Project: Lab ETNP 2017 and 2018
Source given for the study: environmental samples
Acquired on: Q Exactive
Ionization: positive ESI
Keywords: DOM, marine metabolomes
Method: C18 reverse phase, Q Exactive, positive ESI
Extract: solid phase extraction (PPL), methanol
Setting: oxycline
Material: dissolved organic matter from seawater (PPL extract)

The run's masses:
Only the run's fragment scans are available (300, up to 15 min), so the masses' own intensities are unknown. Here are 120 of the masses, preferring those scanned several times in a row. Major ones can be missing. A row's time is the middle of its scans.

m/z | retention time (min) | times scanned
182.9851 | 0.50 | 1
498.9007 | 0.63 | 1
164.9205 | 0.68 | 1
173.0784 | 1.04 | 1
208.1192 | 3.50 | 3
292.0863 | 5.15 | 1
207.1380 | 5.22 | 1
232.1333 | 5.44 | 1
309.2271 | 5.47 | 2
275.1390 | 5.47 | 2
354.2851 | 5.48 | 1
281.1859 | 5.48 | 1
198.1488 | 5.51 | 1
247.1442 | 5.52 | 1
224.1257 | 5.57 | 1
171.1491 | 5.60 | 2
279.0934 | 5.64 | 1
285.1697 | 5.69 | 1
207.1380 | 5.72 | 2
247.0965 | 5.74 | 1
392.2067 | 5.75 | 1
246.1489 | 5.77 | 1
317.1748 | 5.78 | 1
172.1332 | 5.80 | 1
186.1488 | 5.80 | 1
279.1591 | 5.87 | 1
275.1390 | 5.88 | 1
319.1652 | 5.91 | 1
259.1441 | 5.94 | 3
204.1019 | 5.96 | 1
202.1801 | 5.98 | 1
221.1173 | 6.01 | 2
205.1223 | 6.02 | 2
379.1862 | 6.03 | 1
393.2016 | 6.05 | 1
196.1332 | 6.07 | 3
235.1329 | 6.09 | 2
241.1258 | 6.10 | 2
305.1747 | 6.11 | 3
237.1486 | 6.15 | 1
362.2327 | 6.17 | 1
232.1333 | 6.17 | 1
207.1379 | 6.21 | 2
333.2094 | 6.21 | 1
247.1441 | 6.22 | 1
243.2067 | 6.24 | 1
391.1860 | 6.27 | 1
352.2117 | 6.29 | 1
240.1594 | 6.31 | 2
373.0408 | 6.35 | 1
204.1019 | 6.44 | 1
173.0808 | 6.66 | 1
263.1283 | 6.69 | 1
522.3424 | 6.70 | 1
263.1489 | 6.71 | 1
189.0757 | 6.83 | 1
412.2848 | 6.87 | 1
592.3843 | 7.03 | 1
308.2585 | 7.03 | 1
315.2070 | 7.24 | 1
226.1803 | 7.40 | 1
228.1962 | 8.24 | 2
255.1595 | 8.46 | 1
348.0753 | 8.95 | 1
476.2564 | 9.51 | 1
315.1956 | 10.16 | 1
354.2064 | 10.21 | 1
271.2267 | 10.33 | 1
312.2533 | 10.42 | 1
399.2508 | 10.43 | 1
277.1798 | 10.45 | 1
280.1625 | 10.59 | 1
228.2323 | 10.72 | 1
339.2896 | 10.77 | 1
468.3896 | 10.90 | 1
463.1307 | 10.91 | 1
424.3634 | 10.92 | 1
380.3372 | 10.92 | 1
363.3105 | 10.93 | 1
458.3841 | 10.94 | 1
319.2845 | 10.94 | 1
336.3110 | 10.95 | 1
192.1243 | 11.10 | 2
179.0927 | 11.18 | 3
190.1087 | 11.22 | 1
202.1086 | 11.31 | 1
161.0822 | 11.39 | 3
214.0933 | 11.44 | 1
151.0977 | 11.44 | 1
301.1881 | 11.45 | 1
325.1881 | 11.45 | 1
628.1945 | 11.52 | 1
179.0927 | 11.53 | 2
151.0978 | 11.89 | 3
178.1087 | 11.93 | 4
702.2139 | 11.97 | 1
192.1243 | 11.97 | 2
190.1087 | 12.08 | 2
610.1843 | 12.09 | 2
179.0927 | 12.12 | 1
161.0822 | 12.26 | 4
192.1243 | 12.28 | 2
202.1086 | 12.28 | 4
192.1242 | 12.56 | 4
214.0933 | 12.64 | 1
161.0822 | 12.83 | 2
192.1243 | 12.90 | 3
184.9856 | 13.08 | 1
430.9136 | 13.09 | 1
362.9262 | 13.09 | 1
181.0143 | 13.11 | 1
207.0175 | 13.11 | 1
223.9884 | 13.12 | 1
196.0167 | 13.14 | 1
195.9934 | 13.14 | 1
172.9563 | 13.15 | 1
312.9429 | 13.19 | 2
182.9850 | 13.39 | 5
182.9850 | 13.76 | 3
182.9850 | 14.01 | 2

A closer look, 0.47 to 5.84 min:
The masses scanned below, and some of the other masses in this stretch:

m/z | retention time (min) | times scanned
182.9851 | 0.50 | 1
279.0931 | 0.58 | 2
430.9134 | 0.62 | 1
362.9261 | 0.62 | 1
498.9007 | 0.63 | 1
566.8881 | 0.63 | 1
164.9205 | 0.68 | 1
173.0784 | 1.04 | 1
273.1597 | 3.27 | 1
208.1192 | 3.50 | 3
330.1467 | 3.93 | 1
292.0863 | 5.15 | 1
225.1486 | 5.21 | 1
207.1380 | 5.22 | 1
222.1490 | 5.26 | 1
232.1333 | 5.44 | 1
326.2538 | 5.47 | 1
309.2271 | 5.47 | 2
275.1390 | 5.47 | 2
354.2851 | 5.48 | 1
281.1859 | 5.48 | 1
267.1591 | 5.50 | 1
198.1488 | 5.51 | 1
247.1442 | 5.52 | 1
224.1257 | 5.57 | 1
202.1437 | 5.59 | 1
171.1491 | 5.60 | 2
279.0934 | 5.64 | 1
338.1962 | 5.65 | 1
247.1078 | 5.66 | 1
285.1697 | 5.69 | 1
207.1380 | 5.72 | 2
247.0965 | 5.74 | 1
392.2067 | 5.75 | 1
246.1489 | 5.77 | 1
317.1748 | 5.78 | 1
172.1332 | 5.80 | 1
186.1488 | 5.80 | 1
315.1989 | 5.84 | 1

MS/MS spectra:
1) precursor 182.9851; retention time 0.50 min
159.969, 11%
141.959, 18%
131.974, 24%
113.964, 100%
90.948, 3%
Reads as inorganic or metal-containing ion. (p = 0.80)

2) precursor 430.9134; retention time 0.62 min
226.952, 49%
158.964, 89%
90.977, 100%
Reads as salt cluster ion. (p = 0.84)

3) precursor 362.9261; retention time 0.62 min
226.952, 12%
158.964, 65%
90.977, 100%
Reads as salt cluster ion. (p = 0.94)

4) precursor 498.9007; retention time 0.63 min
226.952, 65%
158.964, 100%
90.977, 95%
Reads as salt cluster ion. (p = 0.96)

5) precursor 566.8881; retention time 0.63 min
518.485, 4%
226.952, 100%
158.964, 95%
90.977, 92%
Reads as salt cluster ion. (p = 0.80)

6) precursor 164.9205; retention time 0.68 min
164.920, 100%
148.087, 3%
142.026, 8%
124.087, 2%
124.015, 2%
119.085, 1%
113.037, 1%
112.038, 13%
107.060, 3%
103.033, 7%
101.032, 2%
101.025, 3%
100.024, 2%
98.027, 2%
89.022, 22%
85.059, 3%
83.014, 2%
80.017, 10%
No annotation.

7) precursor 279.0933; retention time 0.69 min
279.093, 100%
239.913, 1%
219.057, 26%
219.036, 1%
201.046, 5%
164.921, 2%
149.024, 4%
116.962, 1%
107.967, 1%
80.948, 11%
Composition C18H16OP+; not identified further. A better scan would help confirm this.

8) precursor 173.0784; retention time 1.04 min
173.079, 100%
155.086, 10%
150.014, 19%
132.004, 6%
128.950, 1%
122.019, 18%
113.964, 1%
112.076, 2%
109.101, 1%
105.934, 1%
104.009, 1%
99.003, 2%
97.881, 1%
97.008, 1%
Best ion formula, uncertain: C6H14NaO4+. This spectrum alone may not be enough to confirm it.

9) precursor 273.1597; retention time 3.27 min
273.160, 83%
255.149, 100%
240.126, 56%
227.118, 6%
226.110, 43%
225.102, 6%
C16H21N2O2+; most likely C16H20N2O2 as [M+H]+. No structure assigned. (p = 0.96).
Fragment ions:
- m/z 273.160 precursor
- m/z 255.149 C16H19N2O+ (H2O lost)
- m/z 240.126 C15H16N2O+•
- m/z 227.118 C14H15N2O+ (C2H6O lost)
- m/z 226.110 C14H14N2O+•
- m/z 225.102 C14H13N2O+

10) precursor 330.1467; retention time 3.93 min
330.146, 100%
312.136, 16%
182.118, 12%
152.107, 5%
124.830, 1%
Best ion formula, uncertain: C17H25KNO3+. This ion alone may not settle the call. (p = 0.63).
Fragment ions:
- m/z 330.146 precursor
- m/z 312.136 C17H23KNO2+ (H2O lost)
- m/z 182.118 C10H16NO2+ (C7H9KO lost)
- m/z 152.107 C9H14NO+ (C8H11KO2 lost)

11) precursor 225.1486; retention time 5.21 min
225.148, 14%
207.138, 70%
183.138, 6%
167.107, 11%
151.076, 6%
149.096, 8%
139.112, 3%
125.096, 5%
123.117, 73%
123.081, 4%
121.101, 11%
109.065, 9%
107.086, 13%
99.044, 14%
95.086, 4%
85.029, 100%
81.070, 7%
Composition C13H21O3+; not identified further. (p = 1.00).
Fragment ions:
- m/z 225.148 precursor
- m/z 207.138 C13H19O2+ (H2O lost)
- m/z 183.138 C11H19O2+ (C2H2O lost)
- m/z 167.107 C10H15O2+ (C3H6O lost)
- m/z 151.076 C9H11O2+ (C4H10O lost)
- m/z 149.096 C10H13O+ (C3H8O2 lost)
- m/z 125.096 C8H13O+ (C5H8O2 lost)
- m/z 123.117 C9H15+ (C4H6O3 lost)
- m/z 123.081 C8H11O+ (C5H10O2 lost)
- m/z 121.101 C9H13+ (C4H8O3 lost)
- m/z 109.065 C7H9O+ (C6H12O2 lost)
- m/z 107.086 C8H11+ (C5H10O3 lost)
- m/z 99.044 C5H7O2+ (C8H14O lost)
- m/z 85.029 C4H5O2+ (C9H16O lost)
- m/z 81.070 C6H9+ (C7H12O3 lost)

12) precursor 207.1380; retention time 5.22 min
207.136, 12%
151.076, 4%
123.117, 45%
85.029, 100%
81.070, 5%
Composition C13H19O2+; not identified further. (p = 1.00).
Fragment ions:
- m/z 207.136 precursor
- m/z 151.076 C9H11O2+ (C4H8 lost)
- m/z 123.117 C9H15+ (C4H4O2 lost)
- m/z 85.029 C4H5O2+ (C9H14 lost)
- m/z 81.070 C6H9+ (C7H10O2 lost)

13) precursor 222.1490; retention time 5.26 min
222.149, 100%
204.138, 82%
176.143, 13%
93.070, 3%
Composition C13H20NO2+; not identified further. (p = 0.99).
Fragment ions:
- m/z 222.149 precursor
- m/z 204.138 C13H18NO+ (H2O lost)
- m/z 176.143 C12H18N+ (CH2O2 lost)

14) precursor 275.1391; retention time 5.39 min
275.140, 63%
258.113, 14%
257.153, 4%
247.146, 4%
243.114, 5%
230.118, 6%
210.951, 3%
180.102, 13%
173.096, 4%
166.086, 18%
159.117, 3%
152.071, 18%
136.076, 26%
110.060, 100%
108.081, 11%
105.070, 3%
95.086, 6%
Composition C15H19N2O3+; not identified further. (p = 0.94).
Fragment ions:
- m/z 275.140 precursor
- m/z 258.113 C15H16NO3+ (NH3 lost)
- m/z 230.118 C14H16NO2+ (CH3NO lost)
- m/z 180.102 C10H14NO2+ (C5H5NO lost)
- m/z 166.086 C9H12NO2+ (C6H7NO lost)
- m/z 152.071 C8H10NO2+ (C7H9NO lost)
- m/z 136.076 C8H10NO+ (C7H9NO2 lost)
- m/z 110.060 C6H8NO+ (C9H11NO2 lost)
- m/z 108.081 C7H10N+ (C8H9NO3 lost)
- m/z 95.086 C7H11+ (C8H8N2O3 lost)

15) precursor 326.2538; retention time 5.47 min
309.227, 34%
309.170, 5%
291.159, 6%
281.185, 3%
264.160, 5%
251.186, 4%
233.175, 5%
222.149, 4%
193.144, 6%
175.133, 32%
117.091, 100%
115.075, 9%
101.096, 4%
Tentatively PPG (5), CC(O)COC(C)COC(C)COC(C)COC(C)CO or a related isomer (C15H32O6, [M+NH4]+). (p = 0.56).
Fragment ions:
- m/z 309.227 C15H33O6+ (NH3 lost)
- m/z 233.175 C12H25O4+
- m/z 193.144 C9H21O4+ (C6H15NO2 lost)
- m/z 175.133 C9H19O3+
- m/z 117.091 C6H13O2+
- m/z 115.075 C6H11O2+
- m/z 101.096 C6H13O+
Structure candidates for C15H32O6 [M+NH4]+, most likely first:
- 33% PPG (5), CC(O)COC(C)COC(C)COC(C)COC(C)CO
- 22% OCCCOCCCOCCCOCCCOCCCO
- 6% CC(O)COCC(C)OCC(C)OCC(C)OCC(C)O (in silico)
- 4% CC(O)COC(C)COCC(C)OCC(C)OCC(C)O
- 3% CC(O)COCC(C)OC(C)COCC(C)OC(C)CO
- 32% not listed

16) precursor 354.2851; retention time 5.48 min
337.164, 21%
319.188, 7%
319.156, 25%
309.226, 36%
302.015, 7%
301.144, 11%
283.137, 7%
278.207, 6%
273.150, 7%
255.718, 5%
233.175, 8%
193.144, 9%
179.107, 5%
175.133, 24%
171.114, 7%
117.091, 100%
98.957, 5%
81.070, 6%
C17H40NO6+; most likely C17H36O6 as [M+NH4]+. No structure assigned. (p = 0.88).
Fragment ions:
- m/z 309.226 C15H33O6+ (C2H7N lost)
- m/z 193.144 C9H21O4+ (C8H19NO2 lost)
- m/z 179.107 C11H15O2+
- m/z 175.133 C9H19O3+
- m/z 117.091 C6H13O2+
- m/z 81.070 C6H9+
Structure candidates for C17H36O6 [M+NH4]+, most likely first:
- 10% CCOCC(C)OCC(C)OCC(C)OCC(C)OCC(C)O
- 6% CCOC(C)COC(C)COC(C)COC(C)COC(C)CO
- 84% not listed

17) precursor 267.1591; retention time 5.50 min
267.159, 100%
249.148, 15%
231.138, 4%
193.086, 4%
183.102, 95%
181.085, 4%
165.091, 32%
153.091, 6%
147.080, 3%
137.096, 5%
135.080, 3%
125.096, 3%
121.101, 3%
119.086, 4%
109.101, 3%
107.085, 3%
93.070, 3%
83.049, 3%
Composition C15H23O4+; not identified further. (p = 1.00).
Fragment ions:
- m/z 267.159 precursor
- m/z 249.148 C15H21O3+ (H2O lost)
- m/z 231.138 C15H19O2+ (2 H2O lost)
- m/z 193.086 C11H13O3+ (C4H10O lost)
- m/z 183.102 C10H15O3+ (C5H8O lost)
- m/z 165.091 C10H13O2+ (C5H10O2 lost)
- m/z 153.091 C9H13O2+ (C6H10O2 lost)
- m/z 137.096 C9H13O+ (C6H10O3 lost)
- m/z 119.086 C9H11+ (C6H12O4 lost)

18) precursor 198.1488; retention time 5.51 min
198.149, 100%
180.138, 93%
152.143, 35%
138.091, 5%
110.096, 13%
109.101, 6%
Composition C11H20NO2+; not identified further. (p = 1.00).
Fragment ions:
- m/z 198.149 precursor
- m/z 180.138 C11H18NO+ (H2O lost)
- m/z 152.143 C10H18N+ (CH2O2 lost)
- m/z 138.091 C8H12NO+ (C3H8O lost)
- m/z 110.096 C7H12N+ (C4H8O2 lost)
- m/z 109.101 C8H13+ (C3H7NO2 lost)

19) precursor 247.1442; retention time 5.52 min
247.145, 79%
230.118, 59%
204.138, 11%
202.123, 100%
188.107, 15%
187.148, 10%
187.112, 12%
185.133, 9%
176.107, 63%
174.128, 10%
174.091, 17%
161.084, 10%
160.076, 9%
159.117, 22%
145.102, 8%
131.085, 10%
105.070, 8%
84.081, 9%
Composition C14H19N2O2+; not identified further. (p = 0.99).
Fragment ions:
- m/z 247.145 precursor
- m/z 230.118 C14H16NO2+ (NH3 lost)
- m/z 204.138 C13H18NO+ (HNCO lost)
- m/z 202.123 C13H16NO+ (CH3NO lost)
- m/z 188.107 C12H14NO+ (C2H5NO lost)
- m/z 187.112 C13H15O+ (CH4N2O lost)
- m/z 176.107 C11H14NO+ (C3H5NO lost)
- m/z 174.128 C12H16N+ (C2H3NO2 lost)
- m/z 174.091 C11H12NO+ (C3H7NO lost)
- m/z 160.076 C10H10NO+ (C4H9NO lost)
- m/z 159.117 C12H15+ (C2H4N2O2 lost)
- m/z 145.102 C11H13+ (C3H6N2O2 lost)
- m/z 131.085 C10H11+ (C4H8N2O2 lost)
- m/z 105.070 C8H9+ (C6H10N2O2 lost)
- m/z 84.081 C5H10N+ (C9H9NO2 lost)

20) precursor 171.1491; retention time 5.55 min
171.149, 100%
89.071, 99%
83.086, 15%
C9H19N2O+; most likely C9H18N2O as [M+H]+. No structure assigned. (p = 0.94).
Fragment ions:
- m/z 171.149 precursor
- m/z 89.071 C3H9N2O+ (C6H10 lost)
- m/z 83.086 C6H11+ (C3H8N2O lost)
Structure candidates for C9H18N2O [M+H]+, most likely first:
- 8% 2-amino-N-cyclohexylpropanamide, CC(N)C(=O)NC1CCCCC1
- 4% 2-(methylamino)-N-(1-methylcyclopentyl)acetamide, CNCC(=O)NC1(C)CCCC1
- 4% 1-Cyclohexyl-3-ethylurea, CCNC(=O)NC1CCCCC1
- 84% not listed

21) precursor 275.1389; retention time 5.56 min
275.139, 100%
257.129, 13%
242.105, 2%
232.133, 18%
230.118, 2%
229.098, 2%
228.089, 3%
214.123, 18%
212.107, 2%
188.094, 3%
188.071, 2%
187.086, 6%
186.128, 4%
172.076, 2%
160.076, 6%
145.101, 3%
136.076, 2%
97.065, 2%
Best ion formula, uncertain: C15H19N2O3+. (p = 0.87).
Fragment ions:
- m/z 275.139 precursor
- m/z 257.129 C15H17N2O2+ (H2O lost)
- m/z 242.105 C14H14N2O2+•
- m/z 232.133 C14H18NO2+ (HNCO lost)
- m/z 230.118 C14H16NO2+ (CH3NO lost)
- m/z 228.089 C13H12N2O2+•
- m/z 214.123 C14H16NO+ (CH3NO2 lost)
- m/z 212.107 C14H14NO+ (CH5NO2 lost)
- m/z 188.094 C11H12N2O+•
- m/z 188.071 C11H10NO2+ (C4H9NO lost)
- m/z 187.086 C11H11N2O+ (C4H8O2 lost)
- m/z 186.128 C13H16N+ (C2H3NO3 lost)
- m/z 172.076 C11H10NO+ (C4H9NO2 lost)
- m/z 160.076 C10H10NO+ (C5H9NO2 lost)
- m/z 145.101 C11H13+ (C4H6N2O3 lost)
- m/z 136.076 C8H10NO+ (C7H9NO2 lost)
- m/z 97.065 C6H9O+ (C9H10N2O2 lost)

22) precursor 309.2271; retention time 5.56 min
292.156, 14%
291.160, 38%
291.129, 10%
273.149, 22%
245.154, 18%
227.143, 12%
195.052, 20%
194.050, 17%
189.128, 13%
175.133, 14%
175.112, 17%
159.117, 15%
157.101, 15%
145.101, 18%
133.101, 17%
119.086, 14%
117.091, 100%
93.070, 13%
Elutes with scan 15, and together they fit one molecule, C15H32O6, as [M+NH4]+ there and [M+H]+ here. That would make the ion C15H33O6+.
Fragment ions:
- m/z 175.133 C9H19O3+ (C6H14O3 lost)
- m/z 159.117 C12H15+
- m/z 157.101 C12H13+
- m/z 145.101 C11H13+
- m/z 133.101 C10H13+
- m/z 119.086 C9H11+
- m/z 117.091 C6H13O2+ (C9H20O4 lost)
- m/z 93.070 C7H9+
Structure candidates for C15H32O6 [M+H]+, most likely first:
- 16% PPG (5), CC(O)COC(C)COC(C)COC(C)COC(C)CO
- 4% CC(O)COCC(C)OC(C)COCC(C)OC(C)CO
- 4% CC(O)COC(C)COCC(C)OCC(C)OCC(C)O
- 76% not listed

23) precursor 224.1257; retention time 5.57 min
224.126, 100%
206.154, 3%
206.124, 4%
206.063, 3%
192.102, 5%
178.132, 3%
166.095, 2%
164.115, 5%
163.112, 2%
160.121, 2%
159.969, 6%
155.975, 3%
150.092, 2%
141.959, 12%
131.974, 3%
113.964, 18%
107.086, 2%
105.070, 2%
Reads as inorganic or metal-containing ion. A better scan would help confirm this. (p = 0.78)

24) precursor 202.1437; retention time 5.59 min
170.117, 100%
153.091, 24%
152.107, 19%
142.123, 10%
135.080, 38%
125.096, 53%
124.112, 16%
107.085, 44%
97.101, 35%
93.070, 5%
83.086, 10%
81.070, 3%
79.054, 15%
Composition C10H20NO3+; not identified further. (p = 1.00). Likely class: Fatty Acyls.
Fragment ions:
- m/z 170.117 C9H16NO2+ (CH4O lost)
- m/z 153.091 C9H13O2+
- m/z 152.107 C9H14NO+
- m/z 142.123 C8H16NO+ (C2H4O2 lost)
- m/z 135.080 C9H11O+
- m/z 125.096 C8H13O+ (C2H7NO2 lost)
- m/z 124.112 C8H14N+ (C2H6O3 lost)
- m/z 107.085 C8H11+
- m/z 97.101 C7H13+ (C3H7NO3 lost)
- m/z 93.070 C7H9+
- m/z 83.086 C6H11+ (C4H9NO3 lost)
- m/z 79.054 C6H7+

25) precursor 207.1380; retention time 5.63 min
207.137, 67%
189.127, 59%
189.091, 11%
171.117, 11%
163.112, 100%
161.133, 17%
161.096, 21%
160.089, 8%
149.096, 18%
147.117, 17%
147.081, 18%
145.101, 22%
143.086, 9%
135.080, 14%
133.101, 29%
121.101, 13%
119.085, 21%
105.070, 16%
Composition C13H19O2+; not identified further. (p = 1.00).
Fragment ions:
- m/z 207.137 precursor
- m/z 189.127 C13H17O+ (H2O lost)
- m/z 171.117 C13H15+ (2 H2O lost)
- m/z 163.112 C11H15O+ (C2H4O lost)
- m/z 161.133 C12H17+ (CH2O2 lost)
- m/z 161.096 C11H13O+ (C2H6O lost)
- m/z 149.096 C10H13O+ (C3H6O lost)
- m/z 147.117 C11H15+ (C2H4O2 lost)
- m/z 147.081 C10H11O+ (C3H8O lost)
- m/z 145.101 C11H13+ (C2H6O2 lost)
- m/z 143.086 C11H11+
- m/z 135.080 C9H11O+ (C4H8O lost)
- m/z 133.101 C10H13+ (C3H6O2 lost)
- m/z 121.101 C9H13+ (C4H6O2 lost)
- m/z 119.085 C9H11+ (C4H8O2 lost)
- m/z 105.070 C8H9+ (C5H10O2 lost)

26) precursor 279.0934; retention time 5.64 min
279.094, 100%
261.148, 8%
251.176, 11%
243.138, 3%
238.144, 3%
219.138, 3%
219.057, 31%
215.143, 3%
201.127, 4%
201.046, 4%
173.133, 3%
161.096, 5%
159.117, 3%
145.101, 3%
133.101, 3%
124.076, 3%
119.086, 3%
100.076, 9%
Composition C18H16OP+; not identified further. A better scan would help confirm this.

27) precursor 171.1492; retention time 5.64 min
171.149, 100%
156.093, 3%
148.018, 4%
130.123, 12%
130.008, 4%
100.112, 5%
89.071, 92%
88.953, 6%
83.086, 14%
C9H19N2O+; most likely C9H18N2O as [M+H]+. No structure assigned. (p = 0.92).
Fragment ions:
- m/z 171.149 precursor
- m/z 130.123 C7H16NO+ (C2H3N lost)
- m/z 100.112 C6H14N+ (C3H5NO lost)
- m/z 89.071 C3H9N2O+ (C6H10 lost)
- m/z 83.086 C6H11+ (C3H8N2O lost)
Structure candidates for C9H18N2O [M+H]+, most likely first:
- 8% 2-amino-N-cyclohexylpropanamide, CC(N)C(=O)NC1CCCCC1
- 4% 2-(methylamino)-N-(1-methylcyclopentyl)acetamide, CNCC(=O)NC1(C)CCCC1
- 4% 1-Cyclohexyl-3-ethylurea, CCNC(=O)NC1CCCCC1
- 84% not listed

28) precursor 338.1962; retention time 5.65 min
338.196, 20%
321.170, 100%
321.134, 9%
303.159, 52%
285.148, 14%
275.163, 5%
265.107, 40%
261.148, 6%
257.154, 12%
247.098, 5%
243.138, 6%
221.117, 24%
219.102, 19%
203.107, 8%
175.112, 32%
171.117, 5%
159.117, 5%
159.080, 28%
Composition C18H28NO5+; not identified further. (p = 1.00).
Fragment ions:
- m/z 338.196 precursor
- m/z 321.170 C18H25O5+ (NH3 lost)
- m/z 303.159 C18H23O4+ (H2O + NH3 lost)
- m/z 285.148 C18H21O3+ (2 H2O + NH3 lost)
- m/z 265.107 C14H17O5+ (C4H11N lost)
- m/z 257.154 C17H21O2+
- m/z 243.138 C16H19O2+
- m/z 221.117 C13H17O3+ (C5H11NO2 lost)
- m/z 219.102 C13H15O3+ (C5H13NO2 lost)
- m/z 203.107 C13H15O2+ (C5H13NO3 lost)
- m/z 175.112 C12H15O+ (C6H13NO4 lost)
- m/z 171.117 C13H15+ (C5H13NO5 lost)
- m/z 159.117 C12H15+ (C6H13NO5 lost)
- m/z 159.080 C11H11O+ (C7H17NO4 lost)

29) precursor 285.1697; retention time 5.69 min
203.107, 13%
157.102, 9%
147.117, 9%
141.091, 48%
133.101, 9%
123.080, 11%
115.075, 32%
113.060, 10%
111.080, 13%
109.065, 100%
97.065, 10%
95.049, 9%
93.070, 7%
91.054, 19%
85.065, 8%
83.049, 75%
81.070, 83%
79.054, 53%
Composition C15H25O5+; not identified further. (p = 0.99).
Fragment ions:
- m/z 203.107 C13H15O2+
- m/z 157.102 C12H13+
- m/z 147.117 C11H15+ (C4H10O5 lost)
- m/z 141.091 C8H13O2+ (C7H12O3 lost)
- m/z 133.101 C10H13+ (C5H12O5 lost)
- m/z 123.080 C8H11O+ (C7H14O4 lost)
- m/z 115.075 C6H11O2+ (C9H14O3 lost)
- m/z 113.060 C6H9O2+ (C9H16O3 lost)
- m/z 111.080 C7H11O+ (C8H14O4 lost)
- m/z 109.065 C7H9O+ (C8H16O4 lost)
- m/z 97.065 C6H9O+ (C9H16O4 lost)
- m/z 95.049 C6H7O+ (C9H18O4 lost)
- m/z 93.070 C7H9+ (C8H16O5 lost)
- m/z 91.054 C7H7+ (C8H18O5 lost)
- m/z 85.065 C5H9O+
- m/z 83.049 C5H7O+
- m/z 81.070 C6H9+
- m/z 79.054 C6H7+

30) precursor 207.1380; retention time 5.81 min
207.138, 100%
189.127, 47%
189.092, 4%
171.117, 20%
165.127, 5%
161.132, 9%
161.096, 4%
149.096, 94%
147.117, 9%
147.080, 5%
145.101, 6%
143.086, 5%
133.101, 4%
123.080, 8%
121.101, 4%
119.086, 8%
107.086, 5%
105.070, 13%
Composition C13H19O2+; not identified further. (p = 1.00).
Fragment ions:
- m/z 207.138 precursor
- m/z 189.127 C13H17O+ (H2O lost)
- m/z 171.117 C13H15+ (2 H2O lost)
- m/z 165.127 C11H17O+ (C2H2O lost)
- m/z 161.132 C12H17+ (CH2O2 lost)
- m/z 161.096 C11H13O+ (C2H6O lost)
- m/z 149.096 C10H13O+ (C3H6O lost)
- m/z 147.117 C11H15+ (C2H4O2 lost)
- m/z 147.080 C10H11O+ (C3H8O lost)
- m/z 145.101 C11H13+ (C2H6O2 lost)
- m/z 143.086 C11H11+
- m/z 133.101 C10H13+ (C3H6O2 lost)
- m/z 123.080 C8H11O+ (C5H8O lost)
- m/z 121.101 C9H13+ (C4H6O2 lost)
- m/z 119.086 C9H11+ (C4H8O2 lost)
- m/z 107.086 C8H11+ (C5H8O2 lost)
- m/z 105.070 C8H9+ (C5H10O2 lost)

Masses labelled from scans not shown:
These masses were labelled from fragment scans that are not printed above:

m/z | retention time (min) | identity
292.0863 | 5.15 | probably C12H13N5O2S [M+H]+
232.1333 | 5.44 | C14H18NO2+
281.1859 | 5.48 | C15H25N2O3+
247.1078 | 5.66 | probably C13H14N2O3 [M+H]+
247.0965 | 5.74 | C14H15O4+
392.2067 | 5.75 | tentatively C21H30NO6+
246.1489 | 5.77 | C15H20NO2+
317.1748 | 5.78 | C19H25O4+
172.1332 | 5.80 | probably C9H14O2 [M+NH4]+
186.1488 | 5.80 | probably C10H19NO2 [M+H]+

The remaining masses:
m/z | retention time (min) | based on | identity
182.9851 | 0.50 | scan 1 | probably an inorganic or metal-containing ion
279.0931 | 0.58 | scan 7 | probably C18H16OP+
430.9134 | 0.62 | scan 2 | probably a salt cluster ion
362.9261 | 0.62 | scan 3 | probably a salt cluster ion
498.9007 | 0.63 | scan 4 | probably a salt cluster ion
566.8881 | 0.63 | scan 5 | probably a salt cluster ion
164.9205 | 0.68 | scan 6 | unknown
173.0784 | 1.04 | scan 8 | tentatively C6H14NaO4+
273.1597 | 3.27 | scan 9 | probably C16H20N2O2 [M+H]+
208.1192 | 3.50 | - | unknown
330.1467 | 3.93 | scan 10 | tentatively C17H25KNO3+
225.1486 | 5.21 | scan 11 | C13H21O3+
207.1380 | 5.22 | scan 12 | C13H19O2+
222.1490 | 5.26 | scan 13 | C13H20NO2+
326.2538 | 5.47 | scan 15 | tentatively PPG (5) or an isomer, C15H32O6 [M+NH4]+, usually a lab contaminant
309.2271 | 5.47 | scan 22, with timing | probably [M+H]+ of the molecule that gives 326.2538 (tentatively PPG (5) or an isomer), usually a lab contaminant
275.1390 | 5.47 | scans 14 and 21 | C15H19N2O3+
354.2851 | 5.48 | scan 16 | probably C17H36O6 [M+NH4]+
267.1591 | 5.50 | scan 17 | C15H23O4+
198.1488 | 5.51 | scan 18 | C11H20NO2+
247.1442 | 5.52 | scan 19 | C14H19N2O2+
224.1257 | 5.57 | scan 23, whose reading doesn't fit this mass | unknown
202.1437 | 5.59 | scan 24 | C10H20NO3+
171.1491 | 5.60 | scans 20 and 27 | probably C9H18N2O [M+H]+
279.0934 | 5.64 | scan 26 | probably C18H16OP+
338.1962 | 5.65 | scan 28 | C18H28NO5+
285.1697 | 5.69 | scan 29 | C15H25O5+
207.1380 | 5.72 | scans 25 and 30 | C13H19O2+
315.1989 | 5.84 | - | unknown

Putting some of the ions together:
- At 5.47 min, 2 masses probably come from one molecule, tentatively PPG (5) or an isomer (C15H32O6), usually a lab contaminant: 326.2538 [M+NH4]+ and 309.2271 [M+H]+.